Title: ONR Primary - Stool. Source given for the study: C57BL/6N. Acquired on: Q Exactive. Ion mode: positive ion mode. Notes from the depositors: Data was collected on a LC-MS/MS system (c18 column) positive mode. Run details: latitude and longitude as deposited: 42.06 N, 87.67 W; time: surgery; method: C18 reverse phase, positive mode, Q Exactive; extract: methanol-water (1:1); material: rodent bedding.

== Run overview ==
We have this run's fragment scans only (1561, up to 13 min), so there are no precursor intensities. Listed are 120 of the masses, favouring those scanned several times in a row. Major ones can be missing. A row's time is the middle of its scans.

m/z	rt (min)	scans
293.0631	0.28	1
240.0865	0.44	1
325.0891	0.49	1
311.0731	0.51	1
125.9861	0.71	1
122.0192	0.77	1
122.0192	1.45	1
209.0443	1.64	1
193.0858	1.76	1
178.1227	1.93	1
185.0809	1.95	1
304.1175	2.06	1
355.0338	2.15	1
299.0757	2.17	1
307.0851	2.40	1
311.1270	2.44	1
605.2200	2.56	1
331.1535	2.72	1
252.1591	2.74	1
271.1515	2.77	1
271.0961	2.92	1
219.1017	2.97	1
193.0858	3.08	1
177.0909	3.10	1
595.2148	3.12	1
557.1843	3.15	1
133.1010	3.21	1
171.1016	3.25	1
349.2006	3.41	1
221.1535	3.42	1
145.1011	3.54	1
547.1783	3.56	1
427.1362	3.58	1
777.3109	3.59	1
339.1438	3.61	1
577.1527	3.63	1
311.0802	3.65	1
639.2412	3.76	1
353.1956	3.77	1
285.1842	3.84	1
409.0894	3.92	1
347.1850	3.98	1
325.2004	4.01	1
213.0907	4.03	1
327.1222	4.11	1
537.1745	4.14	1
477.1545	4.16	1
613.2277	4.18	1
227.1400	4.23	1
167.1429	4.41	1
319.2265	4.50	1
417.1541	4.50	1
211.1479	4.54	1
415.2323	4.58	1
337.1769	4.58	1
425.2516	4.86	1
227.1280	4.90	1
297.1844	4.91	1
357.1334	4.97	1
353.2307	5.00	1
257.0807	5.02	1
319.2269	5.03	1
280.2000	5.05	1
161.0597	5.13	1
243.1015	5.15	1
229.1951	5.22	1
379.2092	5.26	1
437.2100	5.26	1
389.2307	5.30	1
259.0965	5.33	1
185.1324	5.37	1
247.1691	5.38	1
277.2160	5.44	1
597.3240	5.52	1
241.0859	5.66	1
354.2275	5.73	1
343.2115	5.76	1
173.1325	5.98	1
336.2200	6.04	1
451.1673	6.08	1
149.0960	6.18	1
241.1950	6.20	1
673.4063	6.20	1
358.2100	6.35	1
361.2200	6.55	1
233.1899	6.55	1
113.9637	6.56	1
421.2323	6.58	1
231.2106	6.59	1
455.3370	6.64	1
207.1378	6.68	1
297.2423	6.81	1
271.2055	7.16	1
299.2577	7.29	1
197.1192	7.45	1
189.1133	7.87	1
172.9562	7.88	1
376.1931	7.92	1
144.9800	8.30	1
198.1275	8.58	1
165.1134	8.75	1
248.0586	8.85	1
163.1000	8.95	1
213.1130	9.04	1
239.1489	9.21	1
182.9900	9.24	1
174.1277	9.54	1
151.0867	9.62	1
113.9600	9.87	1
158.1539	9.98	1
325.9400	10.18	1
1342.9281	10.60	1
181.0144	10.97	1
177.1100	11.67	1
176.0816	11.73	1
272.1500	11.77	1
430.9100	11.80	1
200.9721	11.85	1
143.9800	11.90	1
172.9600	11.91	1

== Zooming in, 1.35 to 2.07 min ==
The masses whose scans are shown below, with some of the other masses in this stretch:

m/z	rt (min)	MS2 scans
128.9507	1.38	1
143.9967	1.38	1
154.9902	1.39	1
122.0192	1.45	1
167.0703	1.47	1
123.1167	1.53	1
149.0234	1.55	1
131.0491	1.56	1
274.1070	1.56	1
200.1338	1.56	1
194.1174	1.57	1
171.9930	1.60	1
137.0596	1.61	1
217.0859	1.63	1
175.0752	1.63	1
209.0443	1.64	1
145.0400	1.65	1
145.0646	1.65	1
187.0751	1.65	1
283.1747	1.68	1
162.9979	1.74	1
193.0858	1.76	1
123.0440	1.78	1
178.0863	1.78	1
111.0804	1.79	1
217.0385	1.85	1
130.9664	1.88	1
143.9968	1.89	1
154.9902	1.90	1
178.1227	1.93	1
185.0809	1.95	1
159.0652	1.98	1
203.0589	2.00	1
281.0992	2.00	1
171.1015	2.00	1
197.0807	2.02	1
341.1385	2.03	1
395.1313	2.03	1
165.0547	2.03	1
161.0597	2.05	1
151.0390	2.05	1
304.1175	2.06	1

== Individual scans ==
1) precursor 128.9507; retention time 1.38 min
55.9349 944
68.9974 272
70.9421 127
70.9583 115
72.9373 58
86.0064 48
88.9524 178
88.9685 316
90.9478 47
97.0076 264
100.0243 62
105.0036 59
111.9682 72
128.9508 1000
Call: Likely inorganic or metal-containing ion. (p = 0.80)

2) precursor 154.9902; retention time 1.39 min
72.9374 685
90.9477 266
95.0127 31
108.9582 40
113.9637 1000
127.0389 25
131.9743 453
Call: Likely inorganic or metal-containing ion. (p = 0.80)

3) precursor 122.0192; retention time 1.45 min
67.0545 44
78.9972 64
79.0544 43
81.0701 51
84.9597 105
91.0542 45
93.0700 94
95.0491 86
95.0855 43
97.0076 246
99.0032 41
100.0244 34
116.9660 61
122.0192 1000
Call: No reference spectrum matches. Formula: undetermined.

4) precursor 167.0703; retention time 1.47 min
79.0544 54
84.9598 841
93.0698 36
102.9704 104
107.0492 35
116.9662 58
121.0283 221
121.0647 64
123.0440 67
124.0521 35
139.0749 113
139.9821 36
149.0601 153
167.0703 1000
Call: Likely formula C9H10O3 ([M+H]+, ion C9H11O3+).

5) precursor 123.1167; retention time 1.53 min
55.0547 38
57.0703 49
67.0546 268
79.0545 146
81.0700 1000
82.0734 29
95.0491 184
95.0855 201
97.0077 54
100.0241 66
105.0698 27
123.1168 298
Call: Composition C9H15+; not identified further. (p = 1.00).
Assigned peaks:
  57.0703 C4H9+
  67.0546 C5H7+
  79.0545 C6H7+
  81.0700 C6H9+
  95.0855 C7H11+
  123.1168 C9H15+ precursor

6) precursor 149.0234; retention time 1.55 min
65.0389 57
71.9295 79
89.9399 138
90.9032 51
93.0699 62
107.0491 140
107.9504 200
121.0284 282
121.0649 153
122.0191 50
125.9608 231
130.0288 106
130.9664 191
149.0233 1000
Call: Likely inorganic or metal-containing ion. (p = 0.80)

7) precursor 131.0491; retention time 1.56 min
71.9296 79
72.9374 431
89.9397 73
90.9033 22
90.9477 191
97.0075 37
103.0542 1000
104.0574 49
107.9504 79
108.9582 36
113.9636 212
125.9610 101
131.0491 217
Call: Composition C9H7O+; not identified further. (p = 0.92).
Chance of each structure:
  Cinnamic acid, O=C(O)C=Cc1ccccc1 as [M+H-H2O]+: 0.22
  Indenone, O=C1C=Cc2ccccc21 as [M+H]+: 0.04
  other: 0.74
Assigned peaks:
  103.0542 C8H7+
  131.0491 C9H7O+ precursor

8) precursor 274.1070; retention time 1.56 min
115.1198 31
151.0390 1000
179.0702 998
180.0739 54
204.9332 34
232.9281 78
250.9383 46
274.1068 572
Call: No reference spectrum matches. Formula candidates: C15H16NO4+ 0.82. Top candidate: [M+H]+ of C15H15NO4. Under C15H16NO4+: assigned product ions: 179.0702 C10H11O3+, 151.0390 C8H7O3+.

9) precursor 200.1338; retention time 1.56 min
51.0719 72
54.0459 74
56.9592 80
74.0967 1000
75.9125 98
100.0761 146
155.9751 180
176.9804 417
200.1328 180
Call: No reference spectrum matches. Formula: undetermined.

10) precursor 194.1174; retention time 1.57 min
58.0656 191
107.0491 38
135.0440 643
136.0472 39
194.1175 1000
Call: Likely formula C11H16NO2 ([M]+, ion C11H16NO2+). (p = 0.88).
Chance of each structure for C11H16NO2 [M]+:
  (4-carboxyphenyl)methyl-trimethylazanium, C[N+](C)(C)Cc1ccc(C(=O)O)cc1: 0.50
  (3-carboxyphenyl)methyl-trimethylazanium, C[N+](C)(C)Cc1cccc(C(=O)O)c1: 0.06
  other: 0.44
Assigned peaks:
  58.0656 C3H8N+
  107.0491 C7H7O+
  135.0440 C8H7O2+
  194.1175 C11H16NO2+ precursor

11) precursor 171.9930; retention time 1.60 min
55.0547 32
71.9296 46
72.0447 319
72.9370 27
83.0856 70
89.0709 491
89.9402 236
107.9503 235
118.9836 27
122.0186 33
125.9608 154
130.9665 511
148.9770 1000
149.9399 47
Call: Likely inorganic or metal-containing ion. (p = 0.80)

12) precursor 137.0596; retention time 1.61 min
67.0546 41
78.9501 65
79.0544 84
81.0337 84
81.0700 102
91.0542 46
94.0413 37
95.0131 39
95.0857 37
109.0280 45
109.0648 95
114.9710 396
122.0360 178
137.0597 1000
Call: Composition C8H9O2+; not identified further. (p = 1.00).
Assigned peaks:
  67.0546 C5H7+
  79.0544 C6H7+
  81.0337 C5H5O+
  81.0700 C6H9+
  91.0542 C7H7+
  95.0131 C5H3O2+
  109.0280 C6H5O2+
  109.0648 C7H9O+
  122.0360 C7H6O2+•
  137.0597 C8H9O2+ precursor

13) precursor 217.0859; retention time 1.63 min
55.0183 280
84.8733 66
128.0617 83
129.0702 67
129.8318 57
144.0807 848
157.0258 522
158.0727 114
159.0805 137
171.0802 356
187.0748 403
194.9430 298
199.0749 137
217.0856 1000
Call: Composition C13H13O3+; not identified further.

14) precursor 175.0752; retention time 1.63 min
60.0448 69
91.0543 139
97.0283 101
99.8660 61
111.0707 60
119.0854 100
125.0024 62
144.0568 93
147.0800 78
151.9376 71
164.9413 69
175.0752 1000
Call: Likely formula C11H10O2 ([M+H]+, ion C11H11O2+). (p = 0.77).
Assigned peaks:
  91.0543 C7H7+
  97.0283 C5H5O2+
  119.0854 C9H11+
  144.0568 C10H8O+•
  147.0800 C10H11O+
  175.0752 C11H11O2+ precursor

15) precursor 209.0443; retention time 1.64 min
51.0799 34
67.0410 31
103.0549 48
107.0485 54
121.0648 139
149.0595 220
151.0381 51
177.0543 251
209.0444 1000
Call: Best ion formula, uncertain: C10H9O5+. (p = 0.79).
Assigned peaks:
  103.0549 C8H7+
  107.0485 C7H7O+
  121.0648 C8H9O+
  151.0381 C8H7O3+
  209.0444 C10H9O5+ precursor

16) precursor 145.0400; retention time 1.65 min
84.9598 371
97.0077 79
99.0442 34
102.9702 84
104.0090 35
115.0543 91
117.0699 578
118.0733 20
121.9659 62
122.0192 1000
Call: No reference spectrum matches. Formula: undetermined.

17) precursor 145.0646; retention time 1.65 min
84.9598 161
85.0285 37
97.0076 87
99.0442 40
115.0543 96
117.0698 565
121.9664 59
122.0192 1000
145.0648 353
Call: Best ion formula, uncertain: C10H9O+. The call may need more than this one scan. Much of the strong signal is not assigned to this ion.

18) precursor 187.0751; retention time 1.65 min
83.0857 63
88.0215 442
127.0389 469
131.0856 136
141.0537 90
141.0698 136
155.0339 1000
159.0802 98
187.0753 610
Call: Composition C12H11O2+; not identified further. Possibly formed in the source. Much of the strong signal is not assigned to this ion.

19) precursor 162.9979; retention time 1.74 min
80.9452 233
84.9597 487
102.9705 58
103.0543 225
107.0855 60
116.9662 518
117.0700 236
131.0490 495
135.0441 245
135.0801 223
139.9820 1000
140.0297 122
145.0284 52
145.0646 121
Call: Likely inorganic or metal-containing ion. (p = 0.80)

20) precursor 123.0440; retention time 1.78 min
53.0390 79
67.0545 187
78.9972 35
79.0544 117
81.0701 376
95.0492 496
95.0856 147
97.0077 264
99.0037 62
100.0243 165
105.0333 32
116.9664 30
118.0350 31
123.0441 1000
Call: Composition C7H7O2+; not identified further.

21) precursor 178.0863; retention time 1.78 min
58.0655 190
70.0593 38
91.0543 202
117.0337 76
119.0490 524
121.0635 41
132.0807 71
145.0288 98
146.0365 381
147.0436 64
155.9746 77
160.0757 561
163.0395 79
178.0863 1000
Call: Composition C10H12NO2+; not identified further. (p = 0.99).
Assigned peaks:
  58.0655 C3H8N+
  91.0543 C7H7+
  117.0337 C8H5O+
  119.0490 C8H7O+
  132.0807 C9H10N+
  146.0365 C9H6O2+•
  147.0436 C9H7O2+
  160.0757 C10H10NO+
  178.0863 C10H12NO2+ precursor

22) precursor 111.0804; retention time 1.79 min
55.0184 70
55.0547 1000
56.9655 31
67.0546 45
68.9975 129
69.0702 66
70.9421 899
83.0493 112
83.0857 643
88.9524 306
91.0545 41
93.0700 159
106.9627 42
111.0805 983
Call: Composition C7H11O+; not identified further. (p = 1.00).
Assigned peaks:
  55.0184 C3H3O+
  55.0547 C4H7+
  67.0546 C5H7+
  69.0702 C5H9+
  83.0493 C5H7O+
  83.0857 C6H11+
  93.0700 C7H9+
  111.0805 C7H11O+ precursor

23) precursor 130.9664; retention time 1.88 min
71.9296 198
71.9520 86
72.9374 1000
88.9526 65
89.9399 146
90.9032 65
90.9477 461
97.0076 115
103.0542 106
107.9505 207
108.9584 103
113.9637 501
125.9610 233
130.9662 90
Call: Likely inorganic or metal-containing ion. (p = 0.80)

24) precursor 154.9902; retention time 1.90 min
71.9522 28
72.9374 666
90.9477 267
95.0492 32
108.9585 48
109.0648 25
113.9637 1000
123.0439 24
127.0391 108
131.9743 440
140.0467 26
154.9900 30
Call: Likely inorganic or metal-containing ion. (p = 0.80)

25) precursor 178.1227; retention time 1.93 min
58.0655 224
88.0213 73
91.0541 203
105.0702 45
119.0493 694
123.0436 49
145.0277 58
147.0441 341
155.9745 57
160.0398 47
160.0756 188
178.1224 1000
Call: Composition C11H16NO+; not identified further. (p = 1.00).
Chance of each structure for C11H16NO [M]+:
  (2-formylphenyl)methyl-trimethylazanium, C[N+](C)(C)Cc1ccccc1C=O: 0.16
  trimethyl(phenacyl)azanium, C[N+](C)(C)CC(=O)c1ccccc1: 0.16
  (3-formylphenyl)methyl-trimethylazanium, C[N+](C)(C)Cc1cccc(C=O)c1: 0.11
  other: 0.57
Assigned peaks:
  58.0655 C3H8N+
  91.0541 C7H7+
  105.0702 C8H9+
  119.0493 C8H7O+
  178.1224 C11H16NO+ precursor

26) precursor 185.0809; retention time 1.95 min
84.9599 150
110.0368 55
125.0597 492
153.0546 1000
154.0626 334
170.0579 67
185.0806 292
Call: [M+H]+, C9H12O4, COc1cc(O)cc(OC)c1OC, 3,4,5-Trimethoxyphenol [level 2] Regioisomers cannot be ruled out by MS2.
Assigned peaks:
  125.0597 C7H9O2+
  153.0546 C8H9O3+
  154.0626 C8H10O3+•
  185.0806 C9H13O4+ precursor

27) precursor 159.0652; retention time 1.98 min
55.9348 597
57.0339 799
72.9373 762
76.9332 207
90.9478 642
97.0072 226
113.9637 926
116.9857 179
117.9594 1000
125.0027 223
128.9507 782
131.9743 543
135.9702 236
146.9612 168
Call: Composition C7H11O4+; not identified further. A better scan would help confirm this. Much of the strong signal is not assigned to this ion.

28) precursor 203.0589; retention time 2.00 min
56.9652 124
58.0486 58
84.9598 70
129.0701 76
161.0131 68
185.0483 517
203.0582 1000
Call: Reads as calcium adduct ion (CaC7H15O4+). A better scan would help confirm this. (p = 0.70)

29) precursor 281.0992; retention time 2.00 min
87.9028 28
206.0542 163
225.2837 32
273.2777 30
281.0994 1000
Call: Tentatively 3-hydroxy-2-(7H-purin-6-ylcarbamoylamino)butanoic acid, CC(O)C(NC(=O)Nc1ncnc2nc[nH]c12)C(=O)O (C10H12N6O4, [M+H]+). A better scan would help confirm this. (p = 0.60).
Chance of each structure for C10H12N6O4 [M+H]+:
  3-hydroxy-2-(7H-purin-6-ylcarbamoylamino)butanoic acid, CC(O)C(NC(=O)Nc1ncnc2nc[nH]c12)C(=O)O: 0.60
  other: 0.40
Assigned peaks:
  206.0542 C7H6N6O2+•
  281.0994 C10H13N6O4+ precursor

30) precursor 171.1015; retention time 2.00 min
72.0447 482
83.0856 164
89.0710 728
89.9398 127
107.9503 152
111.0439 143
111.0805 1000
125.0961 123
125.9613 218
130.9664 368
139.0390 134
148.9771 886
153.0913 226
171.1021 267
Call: Likely formula C9H14O3 ([M+H]+, ion C9H15O3+). Much of the strong signal is not assigned to this ion.

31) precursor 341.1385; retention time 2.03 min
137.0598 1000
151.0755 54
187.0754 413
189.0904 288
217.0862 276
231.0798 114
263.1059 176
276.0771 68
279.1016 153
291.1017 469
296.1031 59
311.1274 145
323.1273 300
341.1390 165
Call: Composition C20H21O5+; not identified further. (p = 1.00).
Assigned peaks:
  137.0598 C8H9O2+
  151.0755 C9H11O2+
  187.0754 C12H11O2+
  189.0904 C12H13O2+
  217.0862 C13H13O3+
  231.0798 C17H11O+
  263.1059 C18H15O2+
  279.1016 C18H15O3+
  291.1017 C19H15O3+
  311.1274 C19H19O4+
  323.1273 C20H19O4+
  341.1390 C20H21O5+ precursor

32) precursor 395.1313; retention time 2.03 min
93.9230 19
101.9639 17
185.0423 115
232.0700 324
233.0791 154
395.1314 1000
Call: Syringin, COc1cc(C=CCO)cc(OC)c1OC1OC(CO)C(O)C(O)C1O or a close isomer (C17H24O9, [M+Na]+). (p = 0.90).
Assigned peaks:
  185.0423 C6H10NaO5+
  232.0700 C11H13NaO4+•
  233.0791 C11H14NaO4+
  395.1314 C17H24NaO9+ precursor

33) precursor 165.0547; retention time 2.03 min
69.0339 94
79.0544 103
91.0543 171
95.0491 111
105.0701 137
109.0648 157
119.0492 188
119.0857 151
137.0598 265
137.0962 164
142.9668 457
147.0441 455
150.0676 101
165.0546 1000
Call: Composition C9H9O3+; not identified further. (p = 1.00).
Assigned peaks:
  69.0339 C4H5O+
  79.0544 C6H7+
  91.0543 C7H7+
  95.0491 C6H7O+
  109.0648 C7H9O+
  119.0492 C8H7O+
  137.0598 C8H9O2+
  147.0441 C9H7O2+
  165.0546 C9H9O3+ precursor

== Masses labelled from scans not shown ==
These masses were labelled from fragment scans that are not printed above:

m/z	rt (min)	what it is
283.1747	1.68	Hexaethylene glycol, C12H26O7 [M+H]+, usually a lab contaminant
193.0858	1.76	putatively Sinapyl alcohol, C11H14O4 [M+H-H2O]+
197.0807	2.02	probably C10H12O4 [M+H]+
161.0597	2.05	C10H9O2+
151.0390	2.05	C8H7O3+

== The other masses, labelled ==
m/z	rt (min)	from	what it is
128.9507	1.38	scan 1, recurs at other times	probably an inorganic or metal-containing ion (perhaps background, or a peak's tail)
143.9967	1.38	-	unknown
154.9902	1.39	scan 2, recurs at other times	probably an inorganic or metal-containing ion (perhaps background, or a peak's tail)
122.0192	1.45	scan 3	unknown
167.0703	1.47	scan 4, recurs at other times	probably C9H10O3 [M+H]+ (perhaps background, or a peak's tail)
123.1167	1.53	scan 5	C9H15+
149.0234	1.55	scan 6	probably an inorganic or metal-containing ion
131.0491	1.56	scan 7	C9H7O+
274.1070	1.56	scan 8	unknown
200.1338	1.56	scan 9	unknown
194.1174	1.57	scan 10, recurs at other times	probably C11H16NO2 [M]+ (perhaps background, or a peak's tail)
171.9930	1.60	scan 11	probably an inorganic or metal-containing ion
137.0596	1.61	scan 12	C8H9O2+
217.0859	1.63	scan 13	probably C13H13O3+
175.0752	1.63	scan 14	probably C11H10O2 [M+H]+
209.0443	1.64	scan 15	tentatively C10H9O5+
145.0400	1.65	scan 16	unknown
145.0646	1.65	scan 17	tentatively C10H9O+ (the spectrum may be mixed)
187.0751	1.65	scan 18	probably C12H11O2+ (the spectrum may be mixed)
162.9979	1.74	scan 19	probably an inorganic or metal-containing ion
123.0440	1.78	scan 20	probably C7H7O2+
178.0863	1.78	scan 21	C10H12NO2+
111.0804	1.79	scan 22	C7H11O+
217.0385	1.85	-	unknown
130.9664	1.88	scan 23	probably an inorganic or metal-containing ion
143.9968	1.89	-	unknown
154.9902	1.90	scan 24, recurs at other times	probably an inorganic or metal-containing ion (perhaps background, or a peak's tail)
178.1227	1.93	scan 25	C11H16NO+
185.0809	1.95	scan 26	putatively 3,4,5-Trimethoxyphenol, C9H12O4 [M+H]+
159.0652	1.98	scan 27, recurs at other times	probably C7H11O4+ (the spectrum may be mixed) (perhaps background, or a peak's tail)
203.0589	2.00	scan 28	probably a calcium adduct ion
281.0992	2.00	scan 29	tentatively 3-hydroxy-2-(7H-purin-6-ylcarbamoylamino)butanoic acid, C10H12N6O4 [M+H]+
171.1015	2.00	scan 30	probably C9H14O3 [M+H]+ (the spectrum may be mixed)
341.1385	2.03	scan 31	C20H21O5+
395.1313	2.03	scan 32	Syringin or an isomer, C17H24O9 [M+Na]+
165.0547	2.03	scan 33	C9H9O3+
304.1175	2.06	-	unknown